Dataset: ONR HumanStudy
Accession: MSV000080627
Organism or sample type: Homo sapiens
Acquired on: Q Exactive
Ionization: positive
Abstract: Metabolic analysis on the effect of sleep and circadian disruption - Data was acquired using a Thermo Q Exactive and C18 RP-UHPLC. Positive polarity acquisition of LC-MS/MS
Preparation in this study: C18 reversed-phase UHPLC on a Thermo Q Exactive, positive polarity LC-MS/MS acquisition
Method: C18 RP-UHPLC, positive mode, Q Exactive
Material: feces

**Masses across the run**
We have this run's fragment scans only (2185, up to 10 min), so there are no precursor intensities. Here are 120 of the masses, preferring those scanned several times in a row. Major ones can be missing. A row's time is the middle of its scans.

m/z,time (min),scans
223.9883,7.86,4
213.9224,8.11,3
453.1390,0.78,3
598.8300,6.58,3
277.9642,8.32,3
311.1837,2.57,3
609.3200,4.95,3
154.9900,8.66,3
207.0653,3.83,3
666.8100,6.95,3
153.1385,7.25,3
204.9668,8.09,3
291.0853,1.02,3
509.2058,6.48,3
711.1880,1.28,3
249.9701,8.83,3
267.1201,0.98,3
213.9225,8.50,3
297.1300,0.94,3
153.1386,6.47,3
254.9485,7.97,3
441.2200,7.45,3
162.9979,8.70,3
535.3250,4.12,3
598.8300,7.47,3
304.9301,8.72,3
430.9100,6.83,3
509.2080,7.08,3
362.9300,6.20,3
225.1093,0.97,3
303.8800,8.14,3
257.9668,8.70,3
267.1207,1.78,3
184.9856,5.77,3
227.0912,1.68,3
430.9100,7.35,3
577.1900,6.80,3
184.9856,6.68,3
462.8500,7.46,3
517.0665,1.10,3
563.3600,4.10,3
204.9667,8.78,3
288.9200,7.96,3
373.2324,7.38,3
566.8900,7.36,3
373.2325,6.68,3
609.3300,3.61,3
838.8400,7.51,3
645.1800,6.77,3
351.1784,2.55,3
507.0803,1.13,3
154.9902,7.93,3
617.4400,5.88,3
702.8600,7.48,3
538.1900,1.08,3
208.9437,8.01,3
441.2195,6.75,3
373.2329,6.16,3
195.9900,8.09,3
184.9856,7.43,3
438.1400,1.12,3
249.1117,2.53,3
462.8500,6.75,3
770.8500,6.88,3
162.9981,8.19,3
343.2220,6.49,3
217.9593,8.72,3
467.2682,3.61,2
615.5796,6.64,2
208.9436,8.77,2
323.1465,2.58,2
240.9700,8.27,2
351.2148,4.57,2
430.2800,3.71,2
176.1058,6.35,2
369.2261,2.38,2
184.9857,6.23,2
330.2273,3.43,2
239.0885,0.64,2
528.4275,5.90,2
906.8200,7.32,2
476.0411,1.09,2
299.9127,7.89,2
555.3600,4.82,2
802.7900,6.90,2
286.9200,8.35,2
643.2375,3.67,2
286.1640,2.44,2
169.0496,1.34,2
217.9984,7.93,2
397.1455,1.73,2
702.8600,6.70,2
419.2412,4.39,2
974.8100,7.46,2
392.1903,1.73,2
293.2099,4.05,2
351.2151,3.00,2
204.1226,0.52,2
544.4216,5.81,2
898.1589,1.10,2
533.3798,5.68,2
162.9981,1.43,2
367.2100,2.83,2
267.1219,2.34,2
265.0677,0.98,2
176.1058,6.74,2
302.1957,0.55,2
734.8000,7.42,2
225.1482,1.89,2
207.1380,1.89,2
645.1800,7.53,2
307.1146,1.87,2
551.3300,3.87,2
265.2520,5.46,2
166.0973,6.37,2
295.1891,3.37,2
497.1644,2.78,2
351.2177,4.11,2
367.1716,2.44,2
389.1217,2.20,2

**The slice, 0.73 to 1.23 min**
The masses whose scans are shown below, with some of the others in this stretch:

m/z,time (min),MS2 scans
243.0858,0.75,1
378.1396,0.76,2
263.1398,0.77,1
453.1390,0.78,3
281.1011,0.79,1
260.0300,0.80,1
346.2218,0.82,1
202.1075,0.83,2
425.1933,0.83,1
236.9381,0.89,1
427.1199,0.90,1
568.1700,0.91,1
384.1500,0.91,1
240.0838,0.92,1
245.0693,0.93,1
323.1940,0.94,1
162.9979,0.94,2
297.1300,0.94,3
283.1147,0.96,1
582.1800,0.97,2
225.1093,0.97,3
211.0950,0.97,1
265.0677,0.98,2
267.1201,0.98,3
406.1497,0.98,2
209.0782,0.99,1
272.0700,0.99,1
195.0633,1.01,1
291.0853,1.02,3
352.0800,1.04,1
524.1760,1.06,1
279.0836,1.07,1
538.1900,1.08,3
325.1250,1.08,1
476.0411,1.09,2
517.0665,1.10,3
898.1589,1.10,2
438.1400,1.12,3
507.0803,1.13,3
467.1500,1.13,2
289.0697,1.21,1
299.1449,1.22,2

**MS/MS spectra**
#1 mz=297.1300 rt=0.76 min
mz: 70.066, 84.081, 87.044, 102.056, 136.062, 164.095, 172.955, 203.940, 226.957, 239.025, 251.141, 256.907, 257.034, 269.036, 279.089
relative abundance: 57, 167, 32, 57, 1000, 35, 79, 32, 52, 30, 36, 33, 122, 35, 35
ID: By mass alone: 102.056 C4H8NO2+, 84.081 C5H10N+, 70.066 C4H8N+. Often a marker: 84.081 (lysine or pipecolate immonium); isomers are possible.

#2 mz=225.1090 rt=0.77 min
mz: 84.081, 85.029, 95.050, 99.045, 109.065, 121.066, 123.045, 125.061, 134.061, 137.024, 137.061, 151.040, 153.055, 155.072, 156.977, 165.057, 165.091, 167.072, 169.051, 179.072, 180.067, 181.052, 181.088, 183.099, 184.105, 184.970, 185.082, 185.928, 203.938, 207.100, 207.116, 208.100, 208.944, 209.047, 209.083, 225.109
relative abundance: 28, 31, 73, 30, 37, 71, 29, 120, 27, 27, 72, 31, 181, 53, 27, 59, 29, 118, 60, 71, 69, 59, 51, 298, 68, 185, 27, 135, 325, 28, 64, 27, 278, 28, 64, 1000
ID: Tentative composition C10H18NaO4+. A better scan would help confirm this.

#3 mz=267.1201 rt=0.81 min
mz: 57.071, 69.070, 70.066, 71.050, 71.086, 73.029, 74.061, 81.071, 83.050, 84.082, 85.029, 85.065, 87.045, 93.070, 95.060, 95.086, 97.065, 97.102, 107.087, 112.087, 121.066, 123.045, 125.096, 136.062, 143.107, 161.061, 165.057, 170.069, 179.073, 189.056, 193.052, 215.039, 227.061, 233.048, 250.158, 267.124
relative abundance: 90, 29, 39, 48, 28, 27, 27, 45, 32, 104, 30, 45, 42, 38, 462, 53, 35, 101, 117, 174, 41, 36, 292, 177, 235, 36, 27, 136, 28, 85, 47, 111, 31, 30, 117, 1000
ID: By mass alone: 107.087 C8H11+, 97.102 C7H13+, 95.086 C7H11+, 95.060 C5H7N2+, 93.070 C7H9+, 87.045 C4H7O2+, 85.029 C4H5O2+, 84.082 C5H10N+, 81.071 C6H9+, 74.061 C3H8NO+, 73.029 C3H5O2+, 71.086 C5H11+, 70.066 C4H8N+, 69.070 C5H9+, 57.071 C4H9+. Often a marker: 84.082 (lysine or pipecolate immonium); isomers are possible.

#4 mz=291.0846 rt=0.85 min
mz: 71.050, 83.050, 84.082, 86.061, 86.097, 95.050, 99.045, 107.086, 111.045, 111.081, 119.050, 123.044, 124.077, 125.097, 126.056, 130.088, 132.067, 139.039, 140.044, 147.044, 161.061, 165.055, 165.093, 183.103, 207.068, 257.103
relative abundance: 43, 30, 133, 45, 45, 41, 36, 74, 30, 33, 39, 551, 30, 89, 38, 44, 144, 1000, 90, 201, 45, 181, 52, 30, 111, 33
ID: By mass alone: 107.086 C8H11+, 84.082 C5H10N+.

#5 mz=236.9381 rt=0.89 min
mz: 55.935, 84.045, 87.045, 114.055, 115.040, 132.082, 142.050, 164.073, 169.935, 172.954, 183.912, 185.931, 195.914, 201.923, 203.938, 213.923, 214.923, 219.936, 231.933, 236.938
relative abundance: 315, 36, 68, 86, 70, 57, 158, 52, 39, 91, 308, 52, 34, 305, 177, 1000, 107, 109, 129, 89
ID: Reads as inorganic or metal-containing ion. Estimated probability 0.80.

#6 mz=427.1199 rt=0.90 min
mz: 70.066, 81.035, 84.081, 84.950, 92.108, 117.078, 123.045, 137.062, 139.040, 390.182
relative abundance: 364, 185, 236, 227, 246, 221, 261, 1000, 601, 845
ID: By mass alone: 123.045 C7H7O2+, 84.081 C5H10N+, 81.035 C5H5O+, 70.066 C4H8N+. Often a marker: 84.081 (lysine or pipecolate immonium), 70.066 (proline immonium); isomers are possible.

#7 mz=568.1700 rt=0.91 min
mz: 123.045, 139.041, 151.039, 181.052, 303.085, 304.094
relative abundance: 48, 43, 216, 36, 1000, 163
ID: Tentative composition C25H30NO14+. A better scan would help confirm this. Estimated probability 0.64.
Annotated peaks:
123.045: C7H7O2+
151.039: C8H7O3+
303.085: C16H15O6+

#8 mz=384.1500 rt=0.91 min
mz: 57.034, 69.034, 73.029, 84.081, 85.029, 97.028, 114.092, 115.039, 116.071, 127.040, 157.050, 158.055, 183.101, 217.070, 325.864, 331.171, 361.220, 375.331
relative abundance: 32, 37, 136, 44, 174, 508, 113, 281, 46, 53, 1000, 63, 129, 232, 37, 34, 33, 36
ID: Likely formula C14H22O11 ([M+NH4]+, ion C14H26NO11+). Estimated probability 0.98. Likely class: Organooxygen compounds.
Annotated peaks:
73.029: C3H5O2+
85.029: C4H5O2+
97.028: C5H5O2+
115.039: C5H7O3+
127.040: C6H7O3+
157.050: C7H9O4+
183.101: C10H15O3+
217.070: C9H13O6+

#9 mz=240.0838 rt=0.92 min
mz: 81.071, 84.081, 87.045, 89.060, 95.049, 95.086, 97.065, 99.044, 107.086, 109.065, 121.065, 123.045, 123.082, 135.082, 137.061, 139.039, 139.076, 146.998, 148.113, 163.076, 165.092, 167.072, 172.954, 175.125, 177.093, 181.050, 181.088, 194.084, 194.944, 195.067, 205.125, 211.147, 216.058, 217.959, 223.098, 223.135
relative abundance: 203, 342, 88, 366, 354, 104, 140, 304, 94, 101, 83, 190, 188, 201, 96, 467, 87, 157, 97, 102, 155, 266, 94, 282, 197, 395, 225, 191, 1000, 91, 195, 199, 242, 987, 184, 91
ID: By mass alone: 89.060 C4H9O2+, 87.045 C4H7O2+, 84.081 C5H10N+, 81.071 C6H9+. Often a marker: 89.060 (polyethylene glycol unit), 84.081 (lysine or pipecolate immonium); isomers are possible.

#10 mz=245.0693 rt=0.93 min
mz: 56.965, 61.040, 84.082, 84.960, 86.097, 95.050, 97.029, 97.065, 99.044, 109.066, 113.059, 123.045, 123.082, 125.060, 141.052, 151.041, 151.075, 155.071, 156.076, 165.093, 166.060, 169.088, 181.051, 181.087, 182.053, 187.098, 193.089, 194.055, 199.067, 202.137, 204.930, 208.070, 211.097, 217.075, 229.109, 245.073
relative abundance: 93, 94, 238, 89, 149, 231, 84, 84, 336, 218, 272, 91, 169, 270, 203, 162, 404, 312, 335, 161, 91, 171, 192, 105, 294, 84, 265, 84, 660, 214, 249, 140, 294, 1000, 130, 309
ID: Reads as metal adduct ion. A better scan would help confirm this. Estimated probability 0.83.

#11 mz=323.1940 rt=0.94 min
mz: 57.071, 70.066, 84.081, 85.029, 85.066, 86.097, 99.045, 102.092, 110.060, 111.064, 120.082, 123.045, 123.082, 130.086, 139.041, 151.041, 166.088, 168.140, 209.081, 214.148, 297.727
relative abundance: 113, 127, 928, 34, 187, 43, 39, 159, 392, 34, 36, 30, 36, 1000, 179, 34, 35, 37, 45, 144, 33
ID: Formula candidates: C17H27N2O4+ 0.11. By mass alone: 102.092 C5H12NO+, 85.066 C5H9O+, 84.081 C5H10N+, 70.066 C4H8N+, 57.071 C4H9+. Often a marker: 84.081 (lysine or pipecolate immonium); isomers are possible.

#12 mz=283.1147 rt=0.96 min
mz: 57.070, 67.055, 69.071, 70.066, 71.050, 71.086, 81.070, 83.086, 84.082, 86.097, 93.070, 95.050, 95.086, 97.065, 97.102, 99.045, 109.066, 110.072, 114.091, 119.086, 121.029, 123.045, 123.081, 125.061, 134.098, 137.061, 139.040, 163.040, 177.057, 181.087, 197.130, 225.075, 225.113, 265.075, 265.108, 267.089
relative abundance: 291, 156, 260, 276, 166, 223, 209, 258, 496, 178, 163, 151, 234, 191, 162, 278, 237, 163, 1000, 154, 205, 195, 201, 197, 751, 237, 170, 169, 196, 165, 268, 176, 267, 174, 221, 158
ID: By mass alone: 125.061 C7H9O2+, 119.086 C9H11+, 109.066 C7H9O+, 97.102 C7H13+, 95.086 C7H11+, 95.050 C6H7O+, 93.070 C7H9+, 86.097 C5H12N+, 83.086 C6H11+, 81.070 C6H9+, 71.086 C5H11+, 70.066 C4H8N+, 69.071 C5H9+, 67.055 C5H7+, 57.070 C4H9+. Often a marker: 86.097 (leucine or isoleucine immonium), 70.066 (proline immonium); isomers are possible.

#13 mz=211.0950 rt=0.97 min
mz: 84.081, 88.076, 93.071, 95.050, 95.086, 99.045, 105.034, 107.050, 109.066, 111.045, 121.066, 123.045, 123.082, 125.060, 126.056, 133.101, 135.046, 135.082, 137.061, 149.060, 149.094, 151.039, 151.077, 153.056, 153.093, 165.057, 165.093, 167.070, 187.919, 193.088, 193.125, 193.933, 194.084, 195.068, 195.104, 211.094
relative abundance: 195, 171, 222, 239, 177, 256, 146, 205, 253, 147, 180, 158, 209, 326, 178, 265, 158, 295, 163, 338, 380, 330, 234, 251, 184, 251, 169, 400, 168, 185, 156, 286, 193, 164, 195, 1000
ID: By mass alone: 133.101 C10H13+, 99.045 C5H7O2+, 95.086 C7H11+, 88.076 C4H10NO+.

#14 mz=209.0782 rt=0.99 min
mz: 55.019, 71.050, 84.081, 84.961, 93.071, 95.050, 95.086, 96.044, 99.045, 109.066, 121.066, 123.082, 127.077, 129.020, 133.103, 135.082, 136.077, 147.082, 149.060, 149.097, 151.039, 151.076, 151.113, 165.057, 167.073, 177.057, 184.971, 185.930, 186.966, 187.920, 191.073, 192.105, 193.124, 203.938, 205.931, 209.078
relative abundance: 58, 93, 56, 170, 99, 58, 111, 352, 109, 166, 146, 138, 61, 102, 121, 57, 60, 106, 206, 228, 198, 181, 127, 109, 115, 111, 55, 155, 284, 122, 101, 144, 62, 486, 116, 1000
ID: By mass alone: 127.077 C7H11O2+, 109.066 C7H9O+, 99.045 C5H7O2+, 95.086 C7H11+, 93.071 C7H9+, 55.019 C3H3O+.

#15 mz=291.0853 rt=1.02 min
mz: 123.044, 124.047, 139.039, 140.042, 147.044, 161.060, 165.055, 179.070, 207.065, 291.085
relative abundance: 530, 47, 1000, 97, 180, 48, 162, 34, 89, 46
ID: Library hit: epicatechin; C15H14O6; [M+H]+; Oc1cc(O)c2c(c1)OC(c1ccc(O)c(O)c1)C(O)C2. The isomer 3`,4,4`,5,7-Pentahydroxyflavan (Oc1cc(O)c2c(c1)OC(c1ccc(O)c(O)c1)CC2O) fits about as well. (Flavonoids).
Annotated peaks:
123.044: C7H7O2+
139.039: C7H7O3+
147.044: C9H7O2+
161.060: C10H9O2+
165.055: C9H9O3+
179.070: C10H11O3+
207.065: C11H11O4+ (C4H4O2 lost)
291.085: C15H15O6+ precursor

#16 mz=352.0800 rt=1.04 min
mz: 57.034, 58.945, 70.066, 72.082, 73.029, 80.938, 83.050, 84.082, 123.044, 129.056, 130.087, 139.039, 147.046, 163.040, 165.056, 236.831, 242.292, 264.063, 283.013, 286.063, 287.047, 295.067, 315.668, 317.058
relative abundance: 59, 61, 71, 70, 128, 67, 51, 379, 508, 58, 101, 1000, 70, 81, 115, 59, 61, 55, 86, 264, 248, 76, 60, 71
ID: Formula candidates: C11H18N3O8S+ 0.10. By mass alone: 130.087 C6H12NO2+, 84.082 C5H10N+, 83.050 C5H7O+, 73.029 C3H5O2+, 72.082 C4H10N+, 70.066 C4H8N+, 57.034 C3H5O+. Often a marker: 84.082 (lysine or pipecolate immonium); isomers are possible.

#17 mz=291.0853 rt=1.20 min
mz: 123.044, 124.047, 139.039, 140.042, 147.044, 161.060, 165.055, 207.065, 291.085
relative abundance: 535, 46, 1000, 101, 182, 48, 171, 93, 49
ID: [M+H]+ of epicatechin (C15H14O6); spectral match. Oc1cc(O)c2c(c1)OC(c1ccc(O)c(O)c1)C(O)C2 Could also be 3`,4,4`,5,7-Pentahydroxyflavan (Oc1cc(O)c2c(c1)OC(c1ccc(O)c(O)c1)CC2O).
Annotated peaks:
123.044: C7H7O2+
139.039: C7H7O3+
147.044: C9H7O2+
161.060: C10H9O2+
165.055: C9H9O3+
207.065: C11H11O4+ (C4H4O2 lost)
291.085: C15H15O6+ precursor

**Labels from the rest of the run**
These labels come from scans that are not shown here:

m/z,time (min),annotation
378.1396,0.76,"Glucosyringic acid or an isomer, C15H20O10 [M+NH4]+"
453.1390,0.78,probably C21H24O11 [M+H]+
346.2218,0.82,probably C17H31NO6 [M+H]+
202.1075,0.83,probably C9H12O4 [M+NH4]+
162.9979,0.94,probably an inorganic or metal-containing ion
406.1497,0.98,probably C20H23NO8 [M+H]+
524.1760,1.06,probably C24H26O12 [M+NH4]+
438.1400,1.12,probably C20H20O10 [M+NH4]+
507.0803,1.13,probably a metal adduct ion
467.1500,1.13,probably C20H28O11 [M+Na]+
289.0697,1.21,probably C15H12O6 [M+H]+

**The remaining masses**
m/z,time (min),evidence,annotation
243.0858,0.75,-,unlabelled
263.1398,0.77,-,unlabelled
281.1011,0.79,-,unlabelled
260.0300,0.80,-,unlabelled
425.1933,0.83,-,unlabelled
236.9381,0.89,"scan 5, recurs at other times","probably an inorganic or metal-containing ion (perhaps background, or a peak's tail)"
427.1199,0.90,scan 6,unlabelled
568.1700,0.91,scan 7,tentatively C25H30NO14+
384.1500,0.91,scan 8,probably C14H22O11 [M+NH4]+
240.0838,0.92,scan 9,unlabelled
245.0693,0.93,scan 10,probably a metal adduct ion
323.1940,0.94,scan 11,unlabelled
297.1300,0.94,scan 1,unlabelled
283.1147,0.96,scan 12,unlabelled
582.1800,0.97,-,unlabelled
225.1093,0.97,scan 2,tentatively C10H18NaO4+
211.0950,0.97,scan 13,unlabelled
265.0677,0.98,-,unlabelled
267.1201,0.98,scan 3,unlabelled
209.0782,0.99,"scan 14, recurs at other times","unlabelled (perhaps background, or a peak's tail)"
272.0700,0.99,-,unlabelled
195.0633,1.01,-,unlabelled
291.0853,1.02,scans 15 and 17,"putatively epicatechin or an isomer, C15H14O6 [M+H]+"
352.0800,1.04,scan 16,unlabelled
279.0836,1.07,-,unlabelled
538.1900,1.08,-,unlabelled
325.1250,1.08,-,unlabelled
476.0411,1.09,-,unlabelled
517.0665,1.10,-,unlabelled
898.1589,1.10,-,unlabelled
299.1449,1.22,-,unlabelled